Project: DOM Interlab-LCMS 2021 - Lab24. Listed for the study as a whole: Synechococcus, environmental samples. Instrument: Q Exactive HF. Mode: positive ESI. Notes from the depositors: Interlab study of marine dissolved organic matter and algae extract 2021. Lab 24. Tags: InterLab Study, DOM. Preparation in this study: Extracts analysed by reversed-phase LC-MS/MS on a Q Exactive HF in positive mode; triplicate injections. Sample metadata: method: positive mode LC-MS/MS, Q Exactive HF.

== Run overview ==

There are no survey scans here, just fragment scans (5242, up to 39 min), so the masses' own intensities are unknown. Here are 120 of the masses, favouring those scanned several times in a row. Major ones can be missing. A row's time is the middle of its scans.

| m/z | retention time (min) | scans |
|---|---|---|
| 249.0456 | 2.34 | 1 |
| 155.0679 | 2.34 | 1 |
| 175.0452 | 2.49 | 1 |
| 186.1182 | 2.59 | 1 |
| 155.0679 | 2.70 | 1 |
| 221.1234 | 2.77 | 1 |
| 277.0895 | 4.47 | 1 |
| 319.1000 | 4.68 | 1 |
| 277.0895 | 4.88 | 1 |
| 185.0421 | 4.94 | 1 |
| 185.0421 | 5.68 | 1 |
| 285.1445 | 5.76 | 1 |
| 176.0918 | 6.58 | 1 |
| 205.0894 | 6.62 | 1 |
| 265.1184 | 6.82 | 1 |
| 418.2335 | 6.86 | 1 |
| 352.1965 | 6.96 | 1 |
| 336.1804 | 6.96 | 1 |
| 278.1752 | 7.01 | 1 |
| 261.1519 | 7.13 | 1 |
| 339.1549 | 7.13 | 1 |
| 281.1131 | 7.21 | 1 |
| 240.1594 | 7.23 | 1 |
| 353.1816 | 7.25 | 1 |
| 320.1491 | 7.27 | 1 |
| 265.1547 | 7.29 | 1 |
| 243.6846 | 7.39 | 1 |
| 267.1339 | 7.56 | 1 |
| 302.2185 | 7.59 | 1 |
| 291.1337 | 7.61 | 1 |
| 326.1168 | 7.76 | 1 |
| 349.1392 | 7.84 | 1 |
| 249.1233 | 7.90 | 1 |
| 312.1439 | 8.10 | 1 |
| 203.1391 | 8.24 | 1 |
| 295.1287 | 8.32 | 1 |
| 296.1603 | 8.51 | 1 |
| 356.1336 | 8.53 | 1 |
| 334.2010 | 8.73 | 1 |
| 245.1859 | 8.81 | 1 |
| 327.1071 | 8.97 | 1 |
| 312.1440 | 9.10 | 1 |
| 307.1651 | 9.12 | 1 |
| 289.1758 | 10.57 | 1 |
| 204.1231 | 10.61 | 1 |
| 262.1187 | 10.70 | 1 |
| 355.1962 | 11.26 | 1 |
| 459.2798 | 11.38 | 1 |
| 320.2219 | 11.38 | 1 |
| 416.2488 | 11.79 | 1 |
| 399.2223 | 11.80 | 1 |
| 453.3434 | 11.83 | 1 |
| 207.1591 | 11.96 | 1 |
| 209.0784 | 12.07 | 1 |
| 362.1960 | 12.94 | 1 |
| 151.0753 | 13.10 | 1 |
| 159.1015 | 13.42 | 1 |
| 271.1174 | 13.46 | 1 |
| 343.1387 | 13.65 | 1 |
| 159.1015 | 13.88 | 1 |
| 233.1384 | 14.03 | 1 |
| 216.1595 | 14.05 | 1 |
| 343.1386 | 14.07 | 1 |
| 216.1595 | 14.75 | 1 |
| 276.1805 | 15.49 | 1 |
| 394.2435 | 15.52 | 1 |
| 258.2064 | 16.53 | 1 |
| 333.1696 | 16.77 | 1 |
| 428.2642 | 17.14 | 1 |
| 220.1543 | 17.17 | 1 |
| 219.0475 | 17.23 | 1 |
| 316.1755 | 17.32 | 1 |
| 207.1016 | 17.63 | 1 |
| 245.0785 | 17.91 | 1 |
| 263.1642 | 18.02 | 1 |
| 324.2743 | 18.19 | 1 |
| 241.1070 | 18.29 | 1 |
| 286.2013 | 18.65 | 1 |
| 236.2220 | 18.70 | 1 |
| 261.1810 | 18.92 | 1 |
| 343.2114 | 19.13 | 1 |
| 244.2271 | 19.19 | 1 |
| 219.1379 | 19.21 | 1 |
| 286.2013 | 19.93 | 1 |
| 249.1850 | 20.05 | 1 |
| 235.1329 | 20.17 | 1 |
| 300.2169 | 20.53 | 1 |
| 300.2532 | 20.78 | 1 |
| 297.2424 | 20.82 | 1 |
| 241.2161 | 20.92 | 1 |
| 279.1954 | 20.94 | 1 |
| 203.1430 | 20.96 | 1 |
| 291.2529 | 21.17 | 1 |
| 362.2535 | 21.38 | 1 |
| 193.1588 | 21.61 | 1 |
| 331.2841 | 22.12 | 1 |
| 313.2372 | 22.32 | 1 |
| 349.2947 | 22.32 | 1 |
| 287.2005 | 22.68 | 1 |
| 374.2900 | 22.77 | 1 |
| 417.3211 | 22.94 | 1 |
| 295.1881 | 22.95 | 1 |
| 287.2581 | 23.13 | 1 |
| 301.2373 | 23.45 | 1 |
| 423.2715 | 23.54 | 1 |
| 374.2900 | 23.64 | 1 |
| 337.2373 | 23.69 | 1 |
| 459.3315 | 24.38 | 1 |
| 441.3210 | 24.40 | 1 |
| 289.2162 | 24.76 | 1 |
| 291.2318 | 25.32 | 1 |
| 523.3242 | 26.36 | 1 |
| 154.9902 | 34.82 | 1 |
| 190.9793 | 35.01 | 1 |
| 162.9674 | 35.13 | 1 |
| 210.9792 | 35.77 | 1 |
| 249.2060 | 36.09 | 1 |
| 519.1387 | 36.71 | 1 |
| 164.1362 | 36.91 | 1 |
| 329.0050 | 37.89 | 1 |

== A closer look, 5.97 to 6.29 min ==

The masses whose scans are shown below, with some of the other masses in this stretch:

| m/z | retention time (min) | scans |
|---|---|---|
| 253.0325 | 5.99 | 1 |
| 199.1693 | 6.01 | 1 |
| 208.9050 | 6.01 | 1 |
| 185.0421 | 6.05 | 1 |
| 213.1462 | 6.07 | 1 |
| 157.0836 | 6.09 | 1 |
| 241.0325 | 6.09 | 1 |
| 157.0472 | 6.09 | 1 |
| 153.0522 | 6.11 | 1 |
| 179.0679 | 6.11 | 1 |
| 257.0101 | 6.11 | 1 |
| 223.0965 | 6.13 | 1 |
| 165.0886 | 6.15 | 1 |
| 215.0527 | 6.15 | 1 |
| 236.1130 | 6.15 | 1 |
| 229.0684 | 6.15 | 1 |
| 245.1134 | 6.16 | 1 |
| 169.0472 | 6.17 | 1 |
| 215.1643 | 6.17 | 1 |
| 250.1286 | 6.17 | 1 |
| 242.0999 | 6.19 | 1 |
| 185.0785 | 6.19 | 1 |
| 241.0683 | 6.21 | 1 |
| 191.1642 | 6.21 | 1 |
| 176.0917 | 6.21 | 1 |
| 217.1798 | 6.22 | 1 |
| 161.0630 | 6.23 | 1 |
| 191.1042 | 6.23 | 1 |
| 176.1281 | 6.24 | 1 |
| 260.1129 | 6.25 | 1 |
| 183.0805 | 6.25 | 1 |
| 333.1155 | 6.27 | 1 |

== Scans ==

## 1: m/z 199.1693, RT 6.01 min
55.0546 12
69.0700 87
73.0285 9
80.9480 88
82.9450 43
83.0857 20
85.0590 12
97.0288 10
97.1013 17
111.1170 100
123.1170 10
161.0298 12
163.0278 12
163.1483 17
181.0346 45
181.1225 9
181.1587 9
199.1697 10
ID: The ion is C12H23O2+. (p = 1.00).
Assigned peaks: 199.1697 C12H23O2+ (precursor); 181.1587 C12H21O+ (loss of H2O); 163.1483 C12H19+ (loss of 2 H2O); 123.1170 C9H15+ (loss of C3H8O2); 111.1170 C8H15+ (loss of C4H8O2); 97.1013 C7H13+ (loss of C5H10O2); 83.0857 C6H11+ (loss of C6H12O2); 73.0285 C3H5O2+ (loss of C9H18); 69.0700 C5H9+ (loss of C7H14O2); 55.0546 C4H7+ (loss of C8H16O2)

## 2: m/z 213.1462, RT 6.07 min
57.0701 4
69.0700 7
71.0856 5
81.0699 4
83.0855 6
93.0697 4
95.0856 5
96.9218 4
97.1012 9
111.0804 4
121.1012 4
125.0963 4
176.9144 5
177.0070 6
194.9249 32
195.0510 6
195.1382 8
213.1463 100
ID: The ion is C10H22NaO3+. Another ion of the same compound would help confirm this.

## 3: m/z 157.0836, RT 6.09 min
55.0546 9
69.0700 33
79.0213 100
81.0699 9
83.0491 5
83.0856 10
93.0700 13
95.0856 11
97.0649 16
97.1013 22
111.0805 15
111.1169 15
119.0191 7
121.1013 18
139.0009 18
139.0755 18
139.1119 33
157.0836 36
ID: C6H14NaO3+; most likely C6H14O3 as [M+Na]+. No structure assigned. Some main peaks are unassigned, so the spectrum may be mixed.

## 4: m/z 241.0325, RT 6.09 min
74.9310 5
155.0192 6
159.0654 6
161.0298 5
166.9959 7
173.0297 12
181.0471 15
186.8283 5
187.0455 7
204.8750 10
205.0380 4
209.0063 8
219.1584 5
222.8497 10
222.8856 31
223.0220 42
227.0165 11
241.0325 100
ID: Neutral losses: H2O to 223.0220, CH4O to 209.0063. No confident formula. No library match.

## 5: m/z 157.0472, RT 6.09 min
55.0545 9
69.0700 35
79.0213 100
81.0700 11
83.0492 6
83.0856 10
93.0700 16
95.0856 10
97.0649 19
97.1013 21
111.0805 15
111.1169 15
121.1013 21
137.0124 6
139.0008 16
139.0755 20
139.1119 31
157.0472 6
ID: Best ion formula, uncertain: C5H10NaO4+. Some main peaks are unassigned, so the spectrum may be mixed.

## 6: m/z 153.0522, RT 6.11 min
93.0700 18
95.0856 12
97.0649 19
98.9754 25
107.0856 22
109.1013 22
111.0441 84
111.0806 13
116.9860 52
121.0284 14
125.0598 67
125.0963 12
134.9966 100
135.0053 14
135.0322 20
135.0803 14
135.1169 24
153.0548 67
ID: By mass alone: 111.0441 C6H7O2+, 97.0649 C6H9O+. No confident formula. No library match.

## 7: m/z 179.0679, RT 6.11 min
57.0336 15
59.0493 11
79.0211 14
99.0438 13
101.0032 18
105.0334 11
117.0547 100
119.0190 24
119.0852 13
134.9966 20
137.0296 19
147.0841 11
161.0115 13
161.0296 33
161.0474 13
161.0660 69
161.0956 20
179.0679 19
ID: By mass alone: 119.0852 C9H11+, 117.0547 C5H9O3+, 99.0438 C5H7O2+, 59.0493 C3H7O+, 57.0336 C3H5O+. No confident formula. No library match.

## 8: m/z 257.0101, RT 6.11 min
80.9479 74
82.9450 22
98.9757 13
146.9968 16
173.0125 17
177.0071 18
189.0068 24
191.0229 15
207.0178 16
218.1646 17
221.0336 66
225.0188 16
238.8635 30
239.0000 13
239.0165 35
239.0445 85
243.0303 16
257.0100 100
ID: Neutral losses: H2O to 239.0000, HCl to 221.0336. No confident formula. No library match.

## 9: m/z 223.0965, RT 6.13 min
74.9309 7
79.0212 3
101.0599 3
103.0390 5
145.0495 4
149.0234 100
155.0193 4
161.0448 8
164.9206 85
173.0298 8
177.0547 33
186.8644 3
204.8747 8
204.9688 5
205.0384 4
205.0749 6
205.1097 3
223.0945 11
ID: Likely Diethyl phthalate, CCOC(=O)c1ccccc1C(=O)OCC (C12H14O4, [M+H]+). (p = 0.78).
Assigned peaks: 223.0945 C12H15O4+ (precursor); 177.0547 C10H9O3+ (loss of C2H6O); 149.0234 C8H5O3+ (loss of C4H10O); 145.0495 C6H9O4+ (loss of C6H6); 103.0390 C4H7O3+ (loss of C8H8O)
Possible structures for C12H14O4 [M+H]+ (probability): Diethyl phthalate, CCOC(=O)c1ccccc1C(=O)OCC, p=78%; something else, p=22%

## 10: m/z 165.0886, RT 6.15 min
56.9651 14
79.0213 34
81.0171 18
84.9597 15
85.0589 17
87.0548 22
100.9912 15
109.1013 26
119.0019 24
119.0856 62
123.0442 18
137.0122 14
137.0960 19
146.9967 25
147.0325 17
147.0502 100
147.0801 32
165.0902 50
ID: By mass alone: 109.1013 C8H13+. No confident formula. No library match.

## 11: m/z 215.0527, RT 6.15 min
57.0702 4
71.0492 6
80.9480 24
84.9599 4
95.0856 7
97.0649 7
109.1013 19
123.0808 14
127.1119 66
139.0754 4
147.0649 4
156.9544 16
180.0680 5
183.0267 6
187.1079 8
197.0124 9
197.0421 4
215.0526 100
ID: Best ion formula, uncertain: C7H12NaO6+.

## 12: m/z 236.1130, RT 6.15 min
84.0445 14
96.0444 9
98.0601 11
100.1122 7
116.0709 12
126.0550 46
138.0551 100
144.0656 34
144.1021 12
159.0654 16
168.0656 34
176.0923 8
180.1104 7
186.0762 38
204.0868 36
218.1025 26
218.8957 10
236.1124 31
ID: C9H18NO6+; most likely C9H17NO6 as [M+H]+. No structure assigned. (p = 0.96). Class: Organooxygen compounds.
Assigned peaks: 236.1124 C9H18NO6+ (precursor); 218.1025 C9H16NO5+ (loss of H2O); 204.0868 C8H14NO5+ (loss of CH4O); 186.0762 C8H12NO4+; 176.0923 C7H14NO4+ (loss of C2H4O2); 168.0656 C8H10NO3+; 159.0654 C7H11O4+ (loss of C2H7NO2); 144.1021 C7H14NO2+ (loss of C2H4O4); 144.0656 C6H10NO3+ (loss of C3H8O3); 138.0551 C7H8NO2+; 126.0550 C6H8NO2+; 116.0709 C5H10NO2+ (loss of C4H8O4); 100.1122 C6H14N+ (loss of C3H4O6); 98.0601 C5H8NO+ (loss of C4H10O5); 96.0444 C5H6NO+; 84.0445 C4H6NO+ (loss of C5H12O5)
Possible structures for C9H17NO6 [M+H]+ (probability): COC1C(O)C(CO)OC(O)C1NC(C)=O, p=13%; Methyl 2-acetamido-2-deoxy-glucopyranoside, COC1OC(CO)C(O)C(O)C1NC(C)=O, p=10%; something else, p=77%

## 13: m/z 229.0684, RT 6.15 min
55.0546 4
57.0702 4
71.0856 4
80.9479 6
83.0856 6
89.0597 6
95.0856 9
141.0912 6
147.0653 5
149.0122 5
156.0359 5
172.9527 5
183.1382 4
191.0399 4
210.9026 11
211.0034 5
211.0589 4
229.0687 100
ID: Best ion formula, uncertain: C8H14NaO6+.

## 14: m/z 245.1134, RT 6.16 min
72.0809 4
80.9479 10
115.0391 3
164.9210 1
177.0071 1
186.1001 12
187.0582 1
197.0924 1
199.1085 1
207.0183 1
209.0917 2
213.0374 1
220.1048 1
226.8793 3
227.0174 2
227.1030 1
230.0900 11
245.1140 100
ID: Likely palythine, COC1C(=N)CC(O)(CO)CC1=NCC(=O)O (C10H16N2O5, [M+H]+). (p = 0.83). Class: Carboxylic acids and derivatives.
Assigned peaks: 245.1140 C10H17N2O5+ (precursor); 230.0900 C9H14N2O5+•; 227.1030 C10H15N2O4+ (loss of H2O); 209.0917 C10H13N2O3+ (loss of 2 H2O); 199.1085 C9H15N2O3+ (loss of CH2O2); 197.0924 C9H13N2O3+ (loss of CH4O2); 115.0391 C5H7O3+ (loss of C5H10N2O2); 72.0809 C4H10N+ (loss of C6H7NO5)
Possible structures for C10H16N2O5 [M+H]+ (probability): palythine, COC1C(=N)CC(O)(CO)CC1=NCC(=O)O, p=83%; something else, p=17%

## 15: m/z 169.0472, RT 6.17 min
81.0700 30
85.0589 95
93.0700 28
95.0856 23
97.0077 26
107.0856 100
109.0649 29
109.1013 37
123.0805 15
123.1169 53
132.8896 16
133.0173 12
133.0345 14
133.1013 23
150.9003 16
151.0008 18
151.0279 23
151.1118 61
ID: Best ion formula, uncertain: C6H10NaO4+. Some main peaks are unassigned, so the spectrum may be mixed.

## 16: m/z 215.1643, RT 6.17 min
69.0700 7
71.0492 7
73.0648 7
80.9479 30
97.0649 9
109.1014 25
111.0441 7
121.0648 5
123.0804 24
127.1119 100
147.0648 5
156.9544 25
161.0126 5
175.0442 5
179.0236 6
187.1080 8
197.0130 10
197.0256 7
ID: Best ion formula, uncertain: C12H23O3+. (p = 0.59).
Assigned peaks: 127.1119 C8H15O+ (loss of C4H8O2); 111.0441 C6H7O2+; 109.1014 C8H13+ (loss of C4H10O3); 97.0649 C6H9O+ (loss of C6H14O2); 73.0648 C4H9O+ (loss of C8H14O2); 71.0492 C4H7O+ (loss of C8H16O2); 69.0700 C5H9+ (loss of C7H14O3)

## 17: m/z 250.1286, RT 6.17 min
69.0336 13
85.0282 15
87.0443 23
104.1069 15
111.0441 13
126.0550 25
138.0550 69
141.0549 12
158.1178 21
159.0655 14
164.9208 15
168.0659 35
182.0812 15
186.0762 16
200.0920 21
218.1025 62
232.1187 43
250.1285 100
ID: C10H20NO6+; most likely C10H19NO6 as [M+H]+. No structure assigned. (p = 0.89). Class: Organooxygen compounds.
Assigned peaks: 250.1285 C10H20NO6+ (precursor); 232.1187 C10H18NO5+ (loss of H2O); 218.1025 C9H16NO5+ (loss of CH4O); 200.0920 C9H14NO4+; 186.0762 C8H12NO4+; 182.0812 C9H12NO3+; 168.0659 C8H10NO3+; 159.0655 C7H11O4+ (loss of C3H9NO2); 158.1178 C8H16NO2+ (loss of C2H4O4); 141.0549 C7H9O3+; 138.0550 C7H8NO2+; 126.0550 C6H8NO2+; 111.0441 C6H7O2+; 104.1069 C5H14NO+ (loss of C5H6O5); 87.0443 C4H7O2+ (loss of C6H13NO4); 85.0282 C4H5O2+ (loss of C6H15NO4); 69.0336 C4H5O+ (loss of C6H15NO5)

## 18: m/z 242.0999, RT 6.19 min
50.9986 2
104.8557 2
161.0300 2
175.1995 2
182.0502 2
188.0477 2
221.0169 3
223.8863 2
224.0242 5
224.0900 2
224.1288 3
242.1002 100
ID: Best ion formula, uncertain: C9H17NNaO5+. Another ion of the same compound would help confirm this.

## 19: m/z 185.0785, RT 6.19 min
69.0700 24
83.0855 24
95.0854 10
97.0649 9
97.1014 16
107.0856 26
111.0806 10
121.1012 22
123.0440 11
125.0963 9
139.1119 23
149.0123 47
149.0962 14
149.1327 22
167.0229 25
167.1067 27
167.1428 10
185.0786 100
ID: Best ion formula, uncertain: C7H14NaO4+.

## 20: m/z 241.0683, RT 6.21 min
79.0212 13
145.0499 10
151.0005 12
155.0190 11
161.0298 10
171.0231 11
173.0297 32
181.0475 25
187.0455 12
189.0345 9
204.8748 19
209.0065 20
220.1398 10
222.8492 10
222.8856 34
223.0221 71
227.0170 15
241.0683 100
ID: The ion is C9H14NaO6+.

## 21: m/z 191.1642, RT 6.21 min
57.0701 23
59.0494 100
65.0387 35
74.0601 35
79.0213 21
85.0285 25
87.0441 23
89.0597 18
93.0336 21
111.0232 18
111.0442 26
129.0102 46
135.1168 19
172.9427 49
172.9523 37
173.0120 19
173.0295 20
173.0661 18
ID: C10H23O3+; most likely C10H22O3 as [M+H]+. No structure assigned.

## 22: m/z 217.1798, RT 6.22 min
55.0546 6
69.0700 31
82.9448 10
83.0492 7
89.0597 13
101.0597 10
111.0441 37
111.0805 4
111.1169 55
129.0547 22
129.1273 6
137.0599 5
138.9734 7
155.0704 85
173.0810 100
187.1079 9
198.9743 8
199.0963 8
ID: C12H25O3+; most likely C12H24O3 as [M+H]+. No structure assigned.

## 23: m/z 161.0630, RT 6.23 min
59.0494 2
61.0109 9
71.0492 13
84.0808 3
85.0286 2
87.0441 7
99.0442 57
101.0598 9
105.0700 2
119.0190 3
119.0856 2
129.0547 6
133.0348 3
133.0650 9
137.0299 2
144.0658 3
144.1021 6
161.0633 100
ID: Best ion formula, uncertain: C7H13O2S+. The call may need more than this one scan. (p = 0.70).
Assigned peaks: 161.0633 C7H13O2S+ (precursor); 101.0598 C5H9O2+ (loss of C2H4S); 99.0442 C5H7O2+ (loss of C2H6S); 87.0441 C4H7O2+ (loss of C3H6S); 71.0492 C4H7O+ (loss of C3H6OS); 61.0109 C2H5S+ (loss of C5H8O2)

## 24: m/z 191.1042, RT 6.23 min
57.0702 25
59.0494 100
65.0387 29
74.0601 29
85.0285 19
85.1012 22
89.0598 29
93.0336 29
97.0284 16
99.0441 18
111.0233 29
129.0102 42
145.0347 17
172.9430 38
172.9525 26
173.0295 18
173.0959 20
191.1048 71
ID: Best ion formula, uncertain: C10H16NaO2+. (p = 0.89).
Assigned peaks: 191.1048 C10H16NaO2+ (precursor); 99.0441 C5H7O2+ (loss of C5H9Na); 97.0284 C5H5O2+ (loss of C5H11Na); 93.0336 C6H5O+; 85.1012 C6H13+ (loss of C4H3NaO2); 85.0285 C4H5O2+ (loss of C6H11Na); 65.0387 C5H5+ (loss of C5H11NaO2); 59.0494 C3H7O+ (loss of C7H9NaO); 57.0702 C4H9+ (loss of C6H7NaO2)

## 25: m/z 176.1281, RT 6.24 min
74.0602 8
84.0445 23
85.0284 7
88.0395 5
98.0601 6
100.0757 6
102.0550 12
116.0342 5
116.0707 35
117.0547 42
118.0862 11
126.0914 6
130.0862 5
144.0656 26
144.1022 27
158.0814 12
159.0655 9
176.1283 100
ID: C8H18NO3+; most likely C8H17NO3 as [M+H]+. No structure assigned. (p = 0.93).
Assigned peaks: 176.1283 C8H18NO3+ (precursor); 144.1022 C7H14NO2+ (loss of CH4O); 130.0862 C6H12NO2+ (loss of C2H6O); 126.0914 C7H12NO+; 118.0862 C5H12NO2+ (loss of C3H6O); 117.0547 C5H9O3+ (loss of C3H9N); 116.0707 C5H10NO2+ (loss of C3H8O); 102.0550 C4H8NO2+ (loss of C4H10O); 100.0757 C5H10NO+ (loss of C3H8O2); 98.0601 C5H8NO+; 88.0395 C3H6NO2+ (loss of C5H12O); 85.0284 C4H5O2+; 84.0445 C4H6NO+; 74.0602 C3H8NO+ (loss of C5H10O2)

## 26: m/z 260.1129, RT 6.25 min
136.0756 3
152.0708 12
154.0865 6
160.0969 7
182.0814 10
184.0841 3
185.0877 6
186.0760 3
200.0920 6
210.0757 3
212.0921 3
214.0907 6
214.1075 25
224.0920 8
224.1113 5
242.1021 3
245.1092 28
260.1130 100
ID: C11H18NO6+; most likely C11H17NO6 as [M+H]+. No structure assigned. (p = 0.90).
Assigned peaks: 260.1130 C11H18NO6+ (precursor); 242.1021 C11H16NO5+ (loss of H2O); 224.0920 C11H14NO4+ (loss of 2 H2O); 214.1075 C10H16NO4+ (loss of CH2O2); 212.0921 C10H14NO4+ (loss of CH4O2); 210.0757 C10H12NO4+; 200.0920 C9H14NO4+ (loss of C2H4O2); 186.0760 C8H12NO4+ (loss of C3H6O2); 182.0814 C9H12NO3+ (loss of C2H6O3); 160.0969 C7H14NO3+ (loss of C4H4O3); 154.0865 C8H12NO2+ (loss of C3H6O4); 152.0708 C8H10NO2+ (loss of C3H8O4); 136.0756 C8H10NO+ (loss of C3H8O5)

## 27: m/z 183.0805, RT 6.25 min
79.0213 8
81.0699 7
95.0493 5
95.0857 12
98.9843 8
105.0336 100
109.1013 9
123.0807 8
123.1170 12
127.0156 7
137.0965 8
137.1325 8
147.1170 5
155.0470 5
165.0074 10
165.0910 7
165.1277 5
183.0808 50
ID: Tentatively Benzophenone, O=C(c1ccccc1)c1ccccc1 or a related isomer (C13H10O, [M+H]+). (p = 0.55).
Assigned peaks: 183.0808 C13H11O+ (precursor); 105.0336 C7H5O+ (loss of C6H6); 95.0493 C6H7O+ (loss of C7H4)
Possible structures for C13H10O [M+H]+ (probability): Benzophenone, O=C(c1ccccc1)c1ccccc1, p=25%; something else, p=75%

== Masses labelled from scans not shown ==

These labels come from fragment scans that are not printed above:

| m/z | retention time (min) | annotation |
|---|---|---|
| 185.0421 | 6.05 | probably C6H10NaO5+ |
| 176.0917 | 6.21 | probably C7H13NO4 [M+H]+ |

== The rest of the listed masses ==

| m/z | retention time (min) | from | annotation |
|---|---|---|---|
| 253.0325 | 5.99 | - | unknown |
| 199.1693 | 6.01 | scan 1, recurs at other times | C12H23O2+ (perhaps background, or a peak's tail) |
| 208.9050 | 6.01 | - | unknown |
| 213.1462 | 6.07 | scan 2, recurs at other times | probably C10H22NaO3+ (perhaps background, or a peak's tail) |
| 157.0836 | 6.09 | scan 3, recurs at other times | probably C6H14O3 [M+Na]+ (the spectrum may be mixed) (perhaps background, or a peak's tail) |
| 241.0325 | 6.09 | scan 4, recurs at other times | unknown (perhaps background, or a peak's tail) |
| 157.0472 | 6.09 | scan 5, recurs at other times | tentatively C5H10NaO4+ (the spectrum may be mixed) (perhaps background, or a peak's tail) |
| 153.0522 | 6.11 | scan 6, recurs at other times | unknown (perhaps background, or a peak's tail) |
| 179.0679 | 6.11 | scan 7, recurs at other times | unknown (perhaps background, or a peak's tail) |
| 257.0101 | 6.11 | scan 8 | unknown |
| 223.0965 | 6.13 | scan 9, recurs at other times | likely Diethyl phthalate, C12H14O4 [M+H]+, usually a lab contaminant (perhaps background, or a peak's tail) |
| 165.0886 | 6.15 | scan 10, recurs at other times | unknown (perhaps background, or a peak's tail) |
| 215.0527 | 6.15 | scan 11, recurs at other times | tentatively C7H12NaO6+ (perhaps background, or a peak's tail) |
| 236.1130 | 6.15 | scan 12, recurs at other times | probably C9H17NO6 [M+H]+ (perhaps background, or a peak's tail) |
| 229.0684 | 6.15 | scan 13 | tentatively C8H14NaO6+ |
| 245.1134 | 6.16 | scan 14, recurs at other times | likely palythine, C10H16N2O5 [M+H]+ (perhaps background, or a peak's tail) |
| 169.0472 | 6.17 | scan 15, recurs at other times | tentatively C6H10NaO4+ (the spectrum may be mixed) (perhaps background, or a peak's tail) |
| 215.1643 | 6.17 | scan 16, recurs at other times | tentatively C12H23O3+ (perhaps background, or a peak's tail) |
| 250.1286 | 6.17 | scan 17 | probably C10H19NO6 [M+H]+ |
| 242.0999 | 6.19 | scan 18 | tentatively C9H17NNaO5+ |
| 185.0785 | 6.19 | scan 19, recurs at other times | tentatively C7H14NaO4+ (perhaps background, or a peak's tail) |
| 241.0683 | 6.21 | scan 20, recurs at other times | probably C9H14NaO6+ (perhaps background, or a peak's tail) |
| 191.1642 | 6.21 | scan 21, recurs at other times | probably C10H22O3 [M+H]+ (perhaps background, or a peak's tail) |
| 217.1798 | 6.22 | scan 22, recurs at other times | probably C12H24O3 [M+H]+ (perhaps background, or a peak's tail) |
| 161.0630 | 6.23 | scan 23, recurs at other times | tentatively C7H13O2S+ (perhaps background, or a peak's tail) |
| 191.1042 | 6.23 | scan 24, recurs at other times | tentatively C10H16NaO2+ (perhaps background, or a peak's tail) |
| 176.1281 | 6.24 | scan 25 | probably C8H17NO3 [M+H]+ |
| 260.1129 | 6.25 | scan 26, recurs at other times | probably C11H17NO6 [M+H]+ (perhaps background, or a peak's tail) |
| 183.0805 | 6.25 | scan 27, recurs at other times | tentatively Benzophenone or an isomer, C13H10O [M+H]+, usually a lab contaminant (perhaps background, or a peak's tail) |
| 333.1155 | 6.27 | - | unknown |